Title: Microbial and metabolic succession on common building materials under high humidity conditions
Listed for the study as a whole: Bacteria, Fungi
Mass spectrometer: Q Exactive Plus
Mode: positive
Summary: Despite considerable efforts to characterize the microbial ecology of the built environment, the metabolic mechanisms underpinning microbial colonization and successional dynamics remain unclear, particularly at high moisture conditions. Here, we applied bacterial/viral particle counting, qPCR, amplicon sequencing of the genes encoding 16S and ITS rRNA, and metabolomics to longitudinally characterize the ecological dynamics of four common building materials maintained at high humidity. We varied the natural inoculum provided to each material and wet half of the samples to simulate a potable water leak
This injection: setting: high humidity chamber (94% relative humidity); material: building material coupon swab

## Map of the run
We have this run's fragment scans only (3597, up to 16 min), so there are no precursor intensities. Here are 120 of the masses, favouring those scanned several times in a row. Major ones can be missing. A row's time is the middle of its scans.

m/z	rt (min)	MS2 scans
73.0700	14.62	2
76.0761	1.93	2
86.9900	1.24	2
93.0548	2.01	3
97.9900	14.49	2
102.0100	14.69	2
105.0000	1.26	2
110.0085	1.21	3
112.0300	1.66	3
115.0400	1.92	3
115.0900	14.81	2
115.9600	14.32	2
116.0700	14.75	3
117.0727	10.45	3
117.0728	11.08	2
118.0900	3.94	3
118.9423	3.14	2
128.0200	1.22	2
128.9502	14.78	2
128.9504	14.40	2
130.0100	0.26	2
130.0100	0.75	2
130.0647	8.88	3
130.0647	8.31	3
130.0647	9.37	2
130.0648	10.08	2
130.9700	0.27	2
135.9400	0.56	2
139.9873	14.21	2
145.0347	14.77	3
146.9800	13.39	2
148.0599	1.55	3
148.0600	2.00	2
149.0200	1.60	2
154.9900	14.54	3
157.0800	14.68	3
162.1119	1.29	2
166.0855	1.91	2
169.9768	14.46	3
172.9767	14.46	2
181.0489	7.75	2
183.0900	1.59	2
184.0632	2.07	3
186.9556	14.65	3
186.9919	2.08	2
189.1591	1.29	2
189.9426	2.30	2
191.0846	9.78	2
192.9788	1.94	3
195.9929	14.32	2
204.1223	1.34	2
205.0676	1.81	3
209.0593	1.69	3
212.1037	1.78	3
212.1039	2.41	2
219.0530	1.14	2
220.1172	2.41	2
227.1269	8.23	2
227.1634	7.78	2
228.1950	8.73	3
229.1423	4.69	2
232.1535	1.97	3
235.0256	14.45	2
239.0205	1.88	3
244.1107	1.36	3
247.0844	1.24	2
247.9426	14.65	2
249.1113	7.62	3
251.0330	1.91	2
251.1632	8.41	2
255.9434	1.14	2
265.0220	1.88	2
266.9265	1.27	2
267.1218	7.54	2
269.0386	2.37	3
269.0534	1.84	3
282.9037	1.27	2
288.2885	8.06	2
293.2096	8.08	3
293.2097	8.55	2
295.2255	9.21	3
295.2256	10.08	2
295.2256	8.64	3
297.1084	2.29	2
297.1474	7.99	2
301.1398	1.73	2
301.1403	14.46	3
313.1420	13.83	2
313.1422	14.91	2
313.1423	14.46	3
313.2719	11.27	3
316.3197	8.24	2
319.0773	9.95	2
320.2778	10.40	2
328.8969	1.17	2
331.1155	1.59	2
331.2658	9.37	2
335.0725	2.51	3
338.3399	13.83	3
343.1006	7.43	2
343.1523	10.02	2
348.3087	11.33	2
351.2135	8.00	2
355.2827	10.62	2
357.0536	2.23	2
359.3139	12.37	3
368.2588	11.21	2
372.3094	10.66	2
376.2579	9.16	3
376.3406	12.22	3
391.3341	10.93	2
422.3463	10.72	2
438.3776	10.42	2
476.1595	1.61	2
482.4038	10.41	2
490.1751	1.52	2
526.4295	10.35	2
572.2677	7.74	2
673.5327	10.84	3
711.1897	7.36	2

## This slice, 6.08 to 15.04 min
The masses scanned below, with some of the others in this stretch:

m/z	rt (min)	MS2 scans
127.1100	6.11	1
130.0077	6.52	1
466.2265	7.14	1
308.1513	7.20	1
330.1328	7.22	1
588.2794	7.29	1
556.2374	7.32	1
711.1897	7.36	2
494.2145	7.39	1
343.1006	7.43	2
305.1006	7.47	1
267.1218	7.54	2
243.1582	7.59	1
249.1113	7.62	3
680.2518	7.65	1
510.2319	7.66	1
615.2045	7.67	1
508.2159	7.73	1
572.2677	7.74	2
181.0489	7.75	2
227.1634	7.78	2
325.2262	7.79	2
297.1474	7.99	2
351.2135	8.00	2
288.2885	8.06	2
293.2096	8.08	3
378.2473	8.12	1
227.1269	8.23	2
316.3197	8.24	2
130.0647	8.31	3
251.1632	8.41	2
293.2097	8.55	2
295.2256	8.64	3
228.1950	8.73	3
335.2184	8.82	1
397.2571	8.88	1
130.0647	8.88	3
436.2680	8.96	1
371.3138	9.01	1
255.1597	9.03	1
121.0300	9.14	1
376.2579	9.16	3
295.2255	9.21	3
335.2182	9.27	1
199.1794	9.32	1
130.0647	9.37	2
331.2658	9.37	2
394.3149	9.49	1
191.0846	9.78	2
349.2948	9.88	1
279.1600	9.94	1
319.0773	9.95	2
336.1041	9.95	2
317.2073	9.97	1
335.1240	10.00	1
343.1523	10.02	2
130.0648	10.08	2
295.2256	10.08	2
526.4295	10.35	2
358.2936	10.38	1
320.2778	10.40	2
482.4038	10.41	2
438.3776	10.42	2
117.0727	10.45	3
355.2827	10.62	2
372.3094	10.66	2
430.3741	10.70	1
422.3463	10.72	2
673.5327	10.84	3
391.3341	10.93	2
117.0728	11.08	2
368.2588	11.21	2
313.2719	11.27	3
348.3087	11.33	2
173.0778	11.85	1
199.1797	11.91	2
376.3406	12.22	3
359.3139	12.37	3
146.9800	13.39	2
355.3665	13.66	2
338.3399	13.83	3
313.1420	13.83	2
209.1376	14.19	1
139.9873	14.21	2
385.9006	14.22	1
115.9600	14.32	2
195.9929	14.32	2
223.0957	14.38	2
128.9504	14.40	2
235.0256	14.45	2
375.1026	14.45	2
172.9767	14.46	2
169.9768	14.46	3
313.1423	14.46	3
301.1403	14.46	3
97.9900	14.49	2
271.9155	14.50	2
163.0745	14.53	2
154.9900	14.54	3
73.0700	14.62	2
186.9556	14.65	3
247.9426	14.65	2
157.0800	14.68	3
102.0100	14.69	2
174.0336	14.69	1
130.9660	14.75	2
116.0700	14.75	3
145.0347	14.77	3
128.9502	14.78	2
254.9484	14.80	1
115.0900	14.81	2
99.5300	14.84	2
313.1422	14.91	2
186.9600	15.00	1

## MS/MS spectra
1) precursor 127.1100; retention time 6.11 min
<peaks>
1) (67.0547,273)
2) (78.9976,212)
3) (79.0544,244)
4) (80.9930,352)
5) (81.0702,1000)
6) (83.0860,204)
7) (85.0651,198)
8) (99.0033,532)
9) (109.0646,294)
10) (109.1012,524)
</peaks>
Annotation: Assigned ions: 109.1012 C8H13+, 85.0651 C5H9O+, 83.0860 C6H11+, 81.0702 C6H9+, 79.0544 C6H7+, 67.0547 C5H7+. Ion C8H15O+, likely [M+H]+ of C8H14O; structure open.

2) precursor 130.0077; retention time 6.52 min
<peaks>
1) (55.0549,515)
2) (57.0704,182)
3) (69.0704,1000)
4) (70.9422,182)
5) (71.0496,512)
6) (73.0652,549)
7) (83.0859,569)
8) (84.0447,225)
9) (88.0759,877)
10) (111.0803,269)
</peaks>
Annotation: No annotation.

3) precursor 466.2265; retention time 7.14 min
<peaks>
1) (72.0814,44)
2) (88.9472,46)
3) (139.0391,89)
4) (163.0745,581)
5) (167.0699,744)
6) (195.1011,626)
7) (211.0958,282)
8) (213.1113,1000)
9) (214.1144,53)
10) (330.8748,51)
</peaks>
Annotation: Fragments: 213.1113 C11H17O4+, 195.1011 C11H15O3+, 167.0699 C9H11O3+. Ion C20H36NO11+, likely [M+NH4]+ of C20H32O11; structure open.
Ranked candidates for C20H32O11 [M+NH4]+: COc1cc(CCCO)cc(OC)c1OC(CO)COC1OC(CO)C(O)C(O)C1O (in silico) (14%); COc1cc(OC(CO)COC2OC(CO)C(O)C(O)C2O)c(OC)cc1CCCO (6%); not listed (80%)

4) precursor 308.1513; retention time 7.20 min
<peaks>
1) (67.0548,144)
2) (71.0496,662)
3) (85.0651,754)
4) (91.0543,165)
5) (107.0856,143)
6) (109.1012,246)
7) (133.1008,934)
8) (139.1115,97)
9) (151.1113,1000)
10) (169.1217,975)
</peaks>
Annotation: Ion formula C13H26NO5S+; adduct and structure open.

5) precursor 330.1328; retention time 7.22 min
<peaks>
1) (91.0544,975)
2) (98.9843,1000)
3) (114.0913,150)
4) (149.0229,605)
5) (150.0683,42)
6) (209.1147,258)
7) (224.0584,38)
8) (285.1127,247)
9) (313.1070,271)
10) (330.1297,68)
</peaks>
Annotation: Ion C13H25NNaO5S+, likely [M+Na]+ of C13H25NO5S; structure open. Likely class: Carboxylic acids and derivatives. Another ion of the same compound would help confirm this.

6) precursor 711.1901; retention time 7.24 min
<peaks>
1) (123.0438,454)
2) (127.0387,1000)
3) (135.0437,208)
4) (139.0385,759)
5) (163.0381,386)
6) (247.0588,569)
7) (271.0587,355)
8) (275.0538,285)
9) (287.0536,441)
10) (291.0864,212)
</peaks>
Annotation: Assigned ions: 139.0385 C7H7O3+, 127.0387 C6H7O3+. Ion C35H35O16+, likely [M+H]+ of C35H34O16; structure open.
Ranked candidates for C35H34O16 [M+H]+: Oc1cc(O)c2c(c1)OC(c1ccc(O)c(O)c1)C(OC1OCC(O)C(O)C1O)C2c1c(O)cc(O)c2c1OC(c1ccc(O)c(O)c1)C(O)C2 (in silico) (16%); Oc1cc(O)c2c(c1)OC(c1ccc(O)c(O)c1)C(O)C2c1c(OC2OCC(O)C(O)C2O)cc(O)c2c1OC(c1ccc(O)c(O)c1)C(O)C2 (6%); not listed (78%)

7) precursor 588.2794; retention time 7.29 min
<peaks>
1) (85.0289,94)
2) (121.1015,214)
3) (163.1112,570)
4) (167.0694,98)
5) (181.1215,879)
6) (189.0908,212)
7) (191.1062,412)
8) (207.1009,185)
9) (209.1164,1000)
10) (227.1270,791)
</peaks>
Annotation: Ion formula C24H46NO15+; adduct and structure open.

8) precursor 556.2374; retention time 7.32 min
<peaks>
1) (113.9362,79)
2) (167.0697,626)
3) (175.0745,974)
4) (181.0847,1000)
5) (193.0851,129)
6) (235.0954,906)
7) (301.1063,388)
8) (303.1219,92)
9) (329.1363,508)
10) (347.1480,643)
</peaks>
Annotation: Assigned product ions: 347.1480 C19H23O6+, 329.1363 C19H21O5+, 235.0954 C13H15O4+, 181.0847 C10H13O3+, 175.0745 C11H11O2+, 167.0697 C9H11O3+. Ion C26H38NO12+, likely [M+NH4]+ of C26H34O12; structure open. Likely class: 2-arylbenzofuran flavonoids.

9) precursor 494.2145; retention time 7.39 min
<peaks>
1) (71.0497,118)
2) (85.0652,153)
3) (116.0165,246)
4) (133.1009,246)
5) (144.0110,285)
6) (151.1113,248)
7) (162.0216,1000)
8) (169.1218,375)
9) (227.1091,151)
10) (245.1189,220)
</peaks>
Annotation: Ion C20H36N3O9S+, likely [M+H]+ of C20H35N3O9S; structure open. Likely class: Carboxylic acids and derivatives.
Ranked candidates for C20H35N3O9S [M+H]+: NC(CCC(=O)NC(CSC(CCCCCCCO)CC(=O)O)C(=O)NCC(=O)O)C(=O)O (in silico) (18%); not listed (82%)

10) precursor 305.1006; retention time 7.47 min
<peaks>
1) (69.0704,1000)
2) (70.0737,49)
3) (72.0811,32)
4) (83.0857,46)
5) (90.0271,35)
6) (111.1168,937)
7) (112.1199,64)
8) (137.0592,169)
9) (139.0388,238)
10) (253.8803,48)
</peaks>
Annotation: Fragment formulas: 139.0388 C7H7O3+, 137.0592 C8H9O2+, 83.0857 C6H11+, 69.0704 C5H9+. Ion C16H17O6+, likely [M+H]+ of C16H16O6; structure open.
Ranked candidates for C16H16O6 [M+H]+: Symplocosidin, COc1cc(C2Oc3cc(O)cc(O)c3CC2O)ccc1O (35%); 4'-O-Methylcatechin, COc1ccc(C2Oc3cc(O)cc(O)c3CC2O)cc1O (10%); not listed (55%)

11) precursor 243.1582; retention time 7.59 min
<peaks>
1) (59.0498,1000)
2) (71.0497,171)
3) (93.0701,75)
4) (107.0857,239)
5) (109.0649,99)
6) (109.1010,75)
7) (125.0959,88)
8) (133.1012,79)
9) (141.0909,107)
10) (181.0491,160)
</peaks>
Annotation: Ion formula C13H23O4+; adduct and structure open.

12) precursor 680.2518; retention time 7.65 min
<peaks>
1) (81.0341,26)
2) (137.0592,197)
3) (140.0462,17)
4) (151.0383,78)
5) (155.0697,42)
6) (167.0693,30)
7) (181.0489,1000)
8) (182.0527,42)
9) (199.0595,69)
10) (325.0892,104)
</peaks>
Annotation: Peaks explained: 199.0595 C9H11O5+, 181.0489 C9H9O4+, 151.0383 C8H7O3+, 137.0592 C8H9O2+. Ion C32H42NO15+, likely [M+NH4]+ of C32H38O15; structure open.

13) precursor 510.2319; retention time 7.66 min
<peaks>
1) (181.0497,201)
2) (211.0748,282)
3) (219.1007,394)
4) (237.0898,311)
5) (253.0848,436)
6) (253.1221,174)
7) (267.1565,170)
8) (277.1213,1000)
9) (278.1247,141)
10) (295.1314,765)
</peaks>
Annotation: Fragment formulas: 277.1213 C19H17O2+, 253.0848 C16H13O3+, 237.0898 C16H13O2+, 219.1007 C13H15O3+, 211.0748 C14H11O2+, 181.0497 C9H9O4+. Ion C25H36NO10+, likely [M+NH4]+ of C25H32O10; structure open.

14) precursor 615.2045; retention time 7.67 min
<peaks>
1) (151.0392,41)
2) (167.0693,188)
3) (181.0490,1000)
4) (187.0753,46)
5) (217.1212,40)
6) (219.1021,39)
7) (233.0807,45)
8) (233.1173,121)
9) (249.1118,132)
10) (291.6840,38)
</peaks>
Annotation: Ion formula C31H35O13+; adduct and structure open. Likely class: Tannins.

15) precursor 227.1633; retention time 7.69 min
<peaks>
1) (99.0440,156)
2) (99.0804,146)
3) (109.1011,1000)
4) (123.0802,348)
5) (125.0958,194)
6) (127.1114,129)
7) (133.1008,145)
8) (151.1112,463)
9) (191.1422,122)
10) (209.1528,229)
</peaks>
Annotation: Ion C13H23O3+, likely [M+H]+ of C13H22O3; structure open.
Ranked candidates for C13H22O3 [M+H]+: 6,6-dimethyl-2,5,10-undecanetrione, CC(=O)CCCC(C)(C)C(=O)CCC(C)=O (19%); not listed (81%)

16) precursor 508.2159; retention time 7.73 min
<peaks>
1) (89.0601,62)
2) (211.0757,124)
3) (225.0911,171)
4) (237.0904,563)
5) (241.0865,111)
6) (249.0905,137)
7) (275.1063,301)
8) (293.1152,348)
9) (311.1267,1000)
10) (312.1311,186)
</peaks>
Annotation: Fragments: 311.1267 C19H19O4+, 275.1063 C19H15O2+, 237.0904 C16H13O2+. Ion C25H34NO10+, likely [M+NH4]+ of C25H30O10; structure open. Likely class: Diarylheptanoids.

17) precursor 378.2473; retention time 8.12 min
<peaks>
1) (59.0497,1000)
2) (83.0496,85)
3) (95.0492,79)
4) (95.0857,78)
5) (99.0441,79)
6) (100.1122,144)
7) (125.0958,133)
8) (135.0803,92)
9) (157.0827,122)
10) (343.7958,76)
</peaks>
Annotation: Ion C18H36NO7+, likely [M+NH4]+ of C18H32O7; structure open. A better scan would help confirm this.

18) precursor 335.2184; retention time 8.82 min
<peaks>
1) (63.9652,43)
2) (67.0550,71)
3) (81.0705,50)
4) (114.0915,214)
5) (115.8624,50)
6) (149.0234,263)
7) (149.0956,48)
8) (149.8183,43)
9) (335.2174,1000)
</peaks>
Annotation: By mass alone: 114.0915 C6H12NO+, 81.0705 C6H9+, 67.0550 C5H7+.

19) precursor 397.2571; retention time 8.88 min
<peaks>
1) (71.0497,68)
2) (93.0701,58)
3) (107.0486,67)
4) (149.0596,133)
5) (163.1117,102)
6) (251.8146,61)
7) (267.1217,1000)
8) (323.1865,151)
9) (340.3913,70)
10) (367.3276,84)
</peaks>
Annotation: Fragments: 323.1865 C18H27O5+, 267.1217 C14H19O5+, 163.1117 C11H15O+, 149.0596 C9H9O2+, 107.0486 C7H7O+, 71.0497 C4H7O+. Likely CC(C)(C)c1cc(CCC(=O)OCC(CO)(CO)CO)cc(C(C)(C)C)c1O (C22H36O6, [M+H]+).
Ranked candidates for C22H36O6 [M+H]+: CC(C)(C)c1cc(CCC(=O)OCC(CO)(CO)CO)cc(C(C)(C)C)c1O (71%); not listed (29%)

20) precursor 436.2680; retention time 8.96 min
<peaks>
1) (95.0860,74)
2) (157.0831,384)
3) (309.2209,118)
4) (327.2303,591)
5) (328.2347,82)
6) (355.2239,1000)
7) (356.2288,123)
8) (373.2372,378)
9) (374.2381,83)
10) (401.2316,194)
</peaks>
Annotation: Losses from the precursor: H2O + NH3 to 401.2316. Ion C24H38NO6+, likely [M+NH4]+ of C24H34O6; structure open.

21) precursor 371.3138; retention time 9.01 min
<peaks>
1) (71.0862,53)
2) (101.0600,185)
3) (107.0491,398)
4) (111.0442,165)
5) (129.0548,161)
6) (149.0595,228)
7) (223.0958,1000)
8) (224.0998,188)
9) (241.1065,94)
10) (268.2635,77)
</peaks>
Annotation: Reads as siloxane background ion. A better scan would help confirm this.

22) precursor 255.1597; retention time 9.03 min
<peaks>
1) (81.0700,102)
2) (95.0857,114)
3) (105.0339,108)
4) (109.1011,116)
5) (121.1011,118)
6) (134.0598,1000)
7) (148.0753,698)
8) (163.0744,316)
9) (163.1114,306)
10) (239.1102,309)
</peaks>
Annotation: Ion formula probably C14H23O4+. A better scan would help confirm this. Some main peaks are unassigned, so the spectrum may be mixed.

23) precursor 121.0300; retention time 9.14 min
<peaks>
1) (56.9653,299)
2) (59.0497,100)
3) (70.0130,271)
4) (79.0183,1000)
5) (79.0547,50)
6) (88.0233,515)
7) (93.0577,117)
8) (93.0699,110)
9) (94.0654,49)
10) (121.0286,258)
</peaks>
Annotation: Ion formula probably C7H5O2+. Some main peaks are unassigned, so the spectrum may be mixed.

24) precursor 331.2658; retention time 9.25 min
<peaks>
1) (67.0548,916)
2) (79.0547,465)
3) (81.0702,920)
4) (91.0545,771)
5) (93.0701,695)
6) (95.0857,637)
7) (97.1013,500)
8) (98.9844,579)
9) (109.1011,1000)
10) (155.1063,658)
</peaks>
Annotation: By mass alone: 109.1011 C8H13+, 93.0701 C7H9+, 91.0545 C7H7+, 81.0702 C6H9+, 67.0548 C5H7+. Candidate ion formulas, none certain: C19H39O2S+ 0.67. Top candidate: [M+H]+ of C19H38O2S.

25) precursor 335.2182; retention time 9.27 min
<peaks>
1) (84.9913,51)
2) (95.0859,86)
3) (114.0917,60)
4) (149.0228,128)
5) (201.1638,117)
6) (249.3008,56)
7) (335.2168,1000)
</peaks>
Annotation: Ion formula probably C18H32NaO4+.

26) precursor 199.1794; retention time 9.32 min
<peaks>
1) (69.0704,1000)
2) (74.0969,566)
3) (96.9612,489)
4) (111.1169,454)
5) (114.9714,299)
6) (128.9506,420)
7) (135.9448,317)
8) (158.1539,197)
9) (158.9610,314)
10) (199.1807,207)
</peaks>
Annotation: Ion formula probably C11H23N2O+. Another ion of the same compound would help confirm this.

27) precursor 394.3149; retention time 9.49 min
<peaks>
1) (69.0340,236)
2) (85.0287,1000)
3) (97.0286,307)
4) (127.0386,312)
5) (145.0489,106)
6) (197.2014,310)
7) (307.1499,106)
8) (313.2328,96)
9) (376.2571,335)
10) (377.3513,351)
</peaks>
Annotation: By mass alone: 97.0286 C5H5O2+, 85.0287 C4H5O2+, 69.0340 C4H5O+.

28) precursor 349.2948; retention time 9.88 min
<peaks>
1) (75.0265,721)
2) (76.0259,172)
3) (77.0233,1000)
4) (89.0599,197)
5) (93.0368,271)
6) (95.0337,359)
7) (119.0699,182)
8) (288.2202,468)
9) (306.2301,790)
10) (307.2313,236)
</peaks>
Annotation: By mass alone: 119.0699 C5H11O3+, 89.0599 C4H9O2+, 77.0233 C2H5O3+.

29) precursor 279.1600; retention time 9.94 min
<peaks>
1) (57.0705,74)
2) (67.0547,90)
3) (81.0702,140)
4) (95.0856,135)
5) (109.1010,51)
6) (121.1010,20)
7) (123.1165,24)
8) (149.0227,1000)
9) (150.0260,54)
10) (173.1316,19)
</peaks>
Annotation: Assigned ions: 149.0227 C8H5O3+, 95.0856 C7H11+, 81.0702 C6H9+. Ion C16H23O4+, likely [M+H]+ of C16H22O4; structure open. Likely class: Benzene and substituted derivatives.

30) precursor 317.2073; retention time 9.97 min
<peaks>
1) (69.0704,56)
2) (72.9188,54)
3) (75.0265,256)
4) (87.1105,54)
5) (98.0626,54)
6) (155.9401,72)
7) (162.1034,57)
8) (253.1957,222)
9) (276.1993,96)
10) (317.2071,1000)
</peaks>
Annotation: Ion formula C18H30NaO3+; adduct and structure open. Another ion of the same compound would help confirm this.

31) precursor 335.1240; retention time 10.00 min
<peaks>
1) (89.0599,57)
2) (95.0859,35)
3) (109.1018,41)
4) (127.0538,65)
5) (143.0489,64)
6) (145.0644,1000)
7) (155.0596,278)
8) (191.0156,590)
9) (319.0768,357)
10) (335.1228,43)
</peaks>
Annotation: By mass alone: 127.0538 C10H7+, 89.0599 C4H9O2+.

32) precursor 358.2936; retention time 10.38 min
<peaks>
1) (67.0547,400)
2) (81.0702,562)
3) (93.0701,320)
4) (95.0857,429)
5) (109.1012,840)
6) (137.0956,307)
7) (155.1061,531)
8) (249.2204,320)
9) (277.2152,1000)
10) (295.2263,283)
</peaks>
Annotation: Ion formula probably C18H41NNaO4+. Another ion of the same compound would help confirm this.

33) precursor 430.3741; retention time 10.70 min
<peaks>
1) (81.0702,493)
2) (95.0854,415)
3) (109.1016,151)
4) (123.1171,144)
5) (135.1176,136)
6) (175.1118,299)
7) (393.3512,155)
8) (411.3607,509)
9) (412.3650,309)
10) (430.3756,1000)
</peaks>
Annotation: Losses from the precursor: H2O to 412.3650. Ion C29H49O2+, likely [M+H]+ of C29H48O2; structure open. What was isolated is the M+1 isotope of that ion.

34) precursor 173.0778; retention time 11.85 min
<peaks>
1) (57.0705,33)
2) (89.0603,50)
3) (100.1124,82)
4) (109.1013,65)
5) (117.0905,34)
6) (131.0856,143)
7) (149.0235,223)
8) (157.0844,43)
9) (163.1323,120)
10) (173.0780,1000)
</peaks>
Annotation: Ion formula probably C6H14NaO4+. The call may need more than this one scan.

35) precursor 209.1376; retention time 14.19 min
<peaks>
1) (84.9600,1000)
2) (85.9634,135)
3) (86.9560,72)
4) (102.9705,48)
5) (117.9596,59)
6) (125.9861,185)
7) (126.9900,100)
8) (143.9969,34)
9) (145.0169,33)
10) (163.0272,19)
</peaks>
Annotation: Ion formula C9H21O5+; adduct and structure open. Some main peaks are unassigned, so the spectrum may be mixed.

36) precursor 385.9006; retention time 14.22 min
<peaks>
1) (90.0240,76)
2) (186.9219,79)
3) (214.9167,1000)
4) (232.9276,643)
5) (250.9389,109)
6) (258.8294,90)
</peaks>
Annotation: Reads as inorganic or metal-containing ion.

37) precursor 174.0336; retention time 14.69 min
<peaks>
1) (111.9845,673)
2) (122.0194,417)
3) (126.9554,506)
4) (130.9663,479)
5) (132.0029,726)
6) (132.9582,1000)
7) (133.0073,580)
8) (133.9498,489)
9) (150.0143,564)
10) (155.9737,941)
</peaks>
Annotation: Unassigned.

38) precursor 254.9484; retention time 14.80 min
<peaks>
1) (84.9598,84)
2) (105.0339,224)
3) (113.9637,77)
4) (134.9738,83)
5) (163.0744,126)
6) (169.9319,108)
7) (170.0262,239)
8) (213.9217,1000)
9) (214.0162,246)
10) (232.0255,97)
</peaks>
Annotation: No annotation.

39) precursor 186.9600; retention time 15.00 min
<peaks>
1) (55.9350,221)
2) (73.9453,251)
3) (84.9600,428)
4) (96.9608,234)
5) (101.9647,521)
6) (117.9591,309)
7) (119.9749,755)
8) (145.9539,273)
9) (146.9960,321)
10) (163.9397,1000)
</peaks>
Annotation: Reads as inorganic or metal-containing ion.

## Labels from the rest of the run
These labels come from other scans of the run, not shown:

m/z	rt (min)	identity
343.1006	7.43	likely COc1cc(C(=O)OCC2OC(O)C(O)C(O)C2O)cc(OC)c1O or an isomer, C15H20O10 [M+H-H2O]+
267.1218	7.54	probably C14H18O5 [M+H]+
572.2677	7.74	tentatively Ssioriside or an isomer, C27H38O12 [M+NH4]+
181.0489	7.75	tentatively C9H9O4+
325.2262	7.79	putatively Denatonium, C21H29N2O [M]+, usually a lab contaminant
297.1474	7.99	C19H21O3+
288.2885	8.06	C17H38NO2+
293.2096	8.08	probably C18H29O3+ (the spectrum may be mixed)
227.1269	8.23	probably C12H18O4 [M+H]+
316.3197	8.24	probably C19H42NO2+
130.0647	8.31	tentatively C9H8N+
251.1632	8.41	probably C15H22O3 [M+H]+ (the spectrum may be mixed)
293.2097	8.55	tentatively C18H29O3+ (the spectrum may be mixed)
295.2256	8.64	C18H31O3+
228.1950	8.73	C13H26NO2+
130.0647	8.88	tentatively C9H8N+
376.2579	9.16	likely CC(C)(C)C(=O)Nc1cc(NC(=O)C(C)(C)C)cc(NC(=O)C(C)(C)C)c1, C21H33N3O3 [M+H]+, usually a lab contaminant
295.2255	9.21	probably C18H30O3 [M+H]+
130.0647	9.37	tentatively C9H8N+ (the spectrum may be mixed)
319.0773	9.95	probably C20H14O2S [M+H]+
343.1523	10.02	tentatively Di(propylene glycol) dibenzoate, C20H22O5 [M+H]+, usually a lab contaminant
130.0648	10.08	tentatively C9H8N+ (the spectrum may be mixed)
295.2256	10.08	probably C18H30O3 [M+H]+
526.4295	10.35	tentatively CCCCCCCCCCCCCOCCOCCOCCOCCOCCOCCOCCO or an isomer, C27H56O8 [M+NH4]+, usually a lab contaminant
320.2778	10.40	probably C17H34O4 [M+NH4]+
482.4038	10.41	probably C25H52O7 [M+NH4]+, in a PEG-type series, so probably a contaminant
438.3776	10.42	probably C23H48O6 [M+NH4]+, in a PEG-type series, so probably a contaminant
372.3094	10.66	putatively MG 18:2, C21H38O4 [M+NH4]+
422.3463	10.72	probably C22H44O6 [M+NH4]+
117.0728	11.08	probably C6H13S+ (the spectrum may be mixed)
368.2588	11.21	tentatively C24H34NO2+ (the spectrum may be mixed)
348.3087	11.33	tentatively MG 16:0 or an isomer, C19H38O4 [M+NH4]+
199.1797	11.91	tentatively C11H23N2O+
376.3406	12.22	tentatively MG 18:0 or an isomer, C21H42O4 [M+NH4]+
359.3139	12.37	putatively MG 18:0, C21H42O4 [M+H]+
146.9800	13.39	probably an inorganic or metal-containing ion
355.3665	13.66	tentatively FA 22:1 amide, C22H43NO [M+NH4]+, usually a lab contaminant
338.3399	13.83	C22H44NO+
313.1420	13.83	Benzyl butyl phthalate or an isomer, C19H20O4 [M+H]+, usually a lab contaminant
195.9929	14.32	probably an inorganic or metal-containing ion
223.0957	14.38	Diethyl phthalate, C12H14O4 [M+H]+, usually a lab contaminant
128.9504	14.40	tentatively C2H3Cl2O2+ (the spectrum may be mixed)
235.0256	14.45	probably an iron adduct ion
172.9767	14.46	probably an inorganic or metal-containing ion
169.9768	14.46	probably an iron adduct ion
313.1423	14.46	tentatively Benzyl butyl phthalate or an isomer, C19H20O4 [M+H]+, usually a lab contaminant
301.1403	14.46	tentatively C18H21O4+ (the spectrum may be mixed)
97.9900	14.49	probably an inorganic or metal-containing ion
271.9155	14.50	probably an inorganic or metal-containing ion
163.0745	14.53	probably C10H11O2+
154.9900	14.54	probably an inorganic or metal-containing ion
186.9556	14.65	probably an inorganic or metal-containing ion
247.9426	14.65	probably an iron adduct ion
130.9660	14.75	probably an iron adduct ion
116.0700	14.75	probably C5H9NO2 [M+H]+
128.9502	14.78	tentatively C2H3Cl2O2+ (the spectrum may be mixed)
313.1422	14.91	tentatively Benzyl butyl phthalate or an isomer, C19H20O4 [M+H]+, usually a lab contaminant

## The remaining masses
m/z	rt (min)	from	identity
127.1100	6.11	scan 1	probably C8H14O [M+H]+
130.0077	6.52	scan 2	unlabelled
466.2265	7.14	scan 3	probably C20H32O11 [M+NH4]+
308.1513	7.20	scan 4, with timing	probably [M+H]+ of the molecule that gives 330.1328 (C13H25NO5S)
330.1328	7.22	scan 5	probably C13H25NO5S [M+Na]+
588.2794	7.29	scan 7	C24H46NO15+
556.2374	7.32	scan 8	probably C26H34O12 [M+NH4]+
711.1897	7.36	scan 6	probably C35H34O16 [M+H]+
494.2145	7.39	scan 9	probably C20H35N3O9S [M+H]+
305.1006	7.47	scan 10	probably C16H16O6 [M+H]+
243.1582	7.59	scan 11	C13H23O4+
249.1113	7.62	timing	probably [M+H-H2O]+ of the molecule that gives 267.1218 (C14H18O5)
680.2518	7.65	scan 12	probably C32H38O15 [M+NH4]+
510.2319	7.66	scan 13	probably C25H32O10 [M+NH4]+
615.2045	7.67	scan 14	C31H35O13+
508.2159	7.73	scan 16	probably C25H30O10 [M+NH4]+
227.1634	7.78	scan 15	probably C13H22O3 [M+H]+
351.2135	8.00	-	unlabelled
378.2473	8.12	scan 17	probably C18H32O7 [M+NH4]+
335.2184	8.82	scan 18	unlabelled
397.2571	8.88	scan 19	likely CC(C)(C)c1cc(CCC(=O)OCC(CO)(CO)CO)cc(C(C)(C)C)c1O, C22H36O6 [M+H]+, usually a lab contaminant
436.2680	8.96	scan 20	probably C24H34O6 [M+NH4]+
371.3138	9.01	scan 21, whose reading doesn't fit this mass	unlabelled
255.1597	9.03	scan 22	tentatively C14H23O4+ (the spectrum may be mixed)
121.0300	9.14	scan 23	tentatively C7H5O2+ (the spectrum may be mixed)
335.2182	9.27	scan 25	tentatively C18H32NaO4+
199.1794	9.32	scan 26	tentatively C11H23N2O+
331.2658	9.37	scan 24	unlabelled
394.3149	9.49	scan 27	unlabelled
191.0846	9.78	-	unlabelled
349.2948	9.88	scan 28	unlabelled
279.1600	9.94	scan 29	probably C16H22O4 [M+H]+
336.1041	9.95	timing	probably [M+NH4]+ of the molecule that gives 319.0773 (C20H14O2S)
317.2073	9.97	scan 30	probably C18H30NaO3+
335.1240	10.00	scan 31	unlabelled
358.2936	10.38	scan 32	tentatively C18H41NNaO4+
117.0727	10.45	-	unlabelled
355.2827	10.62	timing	probably [M+H]+ of the molecule that gives 372.3094 (putatively MG 18:2)
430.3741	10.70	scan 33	perhaps an isotope peak of C29H49O2+
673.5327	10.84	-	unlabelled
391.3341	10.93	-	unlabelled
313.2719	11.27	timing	probably [M+H-H2O]+ of the molecule that gives 348.3087 (tentatively MG 16:0 or an isomer)
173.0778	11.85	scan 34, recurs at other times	tentatively C6H14NaO4+ (perhaps background, or a peak's tail)
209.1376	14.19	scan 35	probably C9H21O5+ (the spectrum may be mixed)
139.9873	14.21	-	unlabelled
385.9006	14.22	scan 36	probably an inorganic or metal-containing ion
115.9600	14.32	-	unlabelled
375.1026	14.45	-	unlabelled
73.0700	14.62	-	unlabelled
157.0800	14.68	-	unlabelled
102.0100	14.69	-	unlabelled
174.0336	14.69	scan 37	unlabelled
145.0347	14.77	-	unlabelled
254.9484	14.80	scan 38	unlabelled
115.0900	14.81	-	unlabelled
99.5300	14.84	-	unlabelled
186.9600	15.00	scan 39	probably an inorganic or metal-containing ion

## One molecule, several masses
- At 7.22 min, 2 masses probably come from one molecule, C13H25NO5S: 330.1328 [M+Na]+ and 308.1513 [M+H]+.
- At 7.54 min, 2 masses probably come from one molecule, C14H18O5: 267.1218 [M+H]+ and 249.1113 [M+H-H2O]+.
- At 9.95 min, 2 masses probably come from one molecule, C20H14O2S: 319.0773 [M+H]+ and 336.1041 [M+NH4]+.
- At 10.66 min, 2 masses probably come from one molecule, putatively MG 18:2 (C21H38O4): 372.3094 [M+NH4]+ and 355.2827 [M+H]+.
- At 11.33 min, 2 masses probably come from one molecule, tentatively MG 16:0 or an isomer (C19H38O4): 348.3087 [M+NH4]+ and 313.2719 [M+H-H2O]+.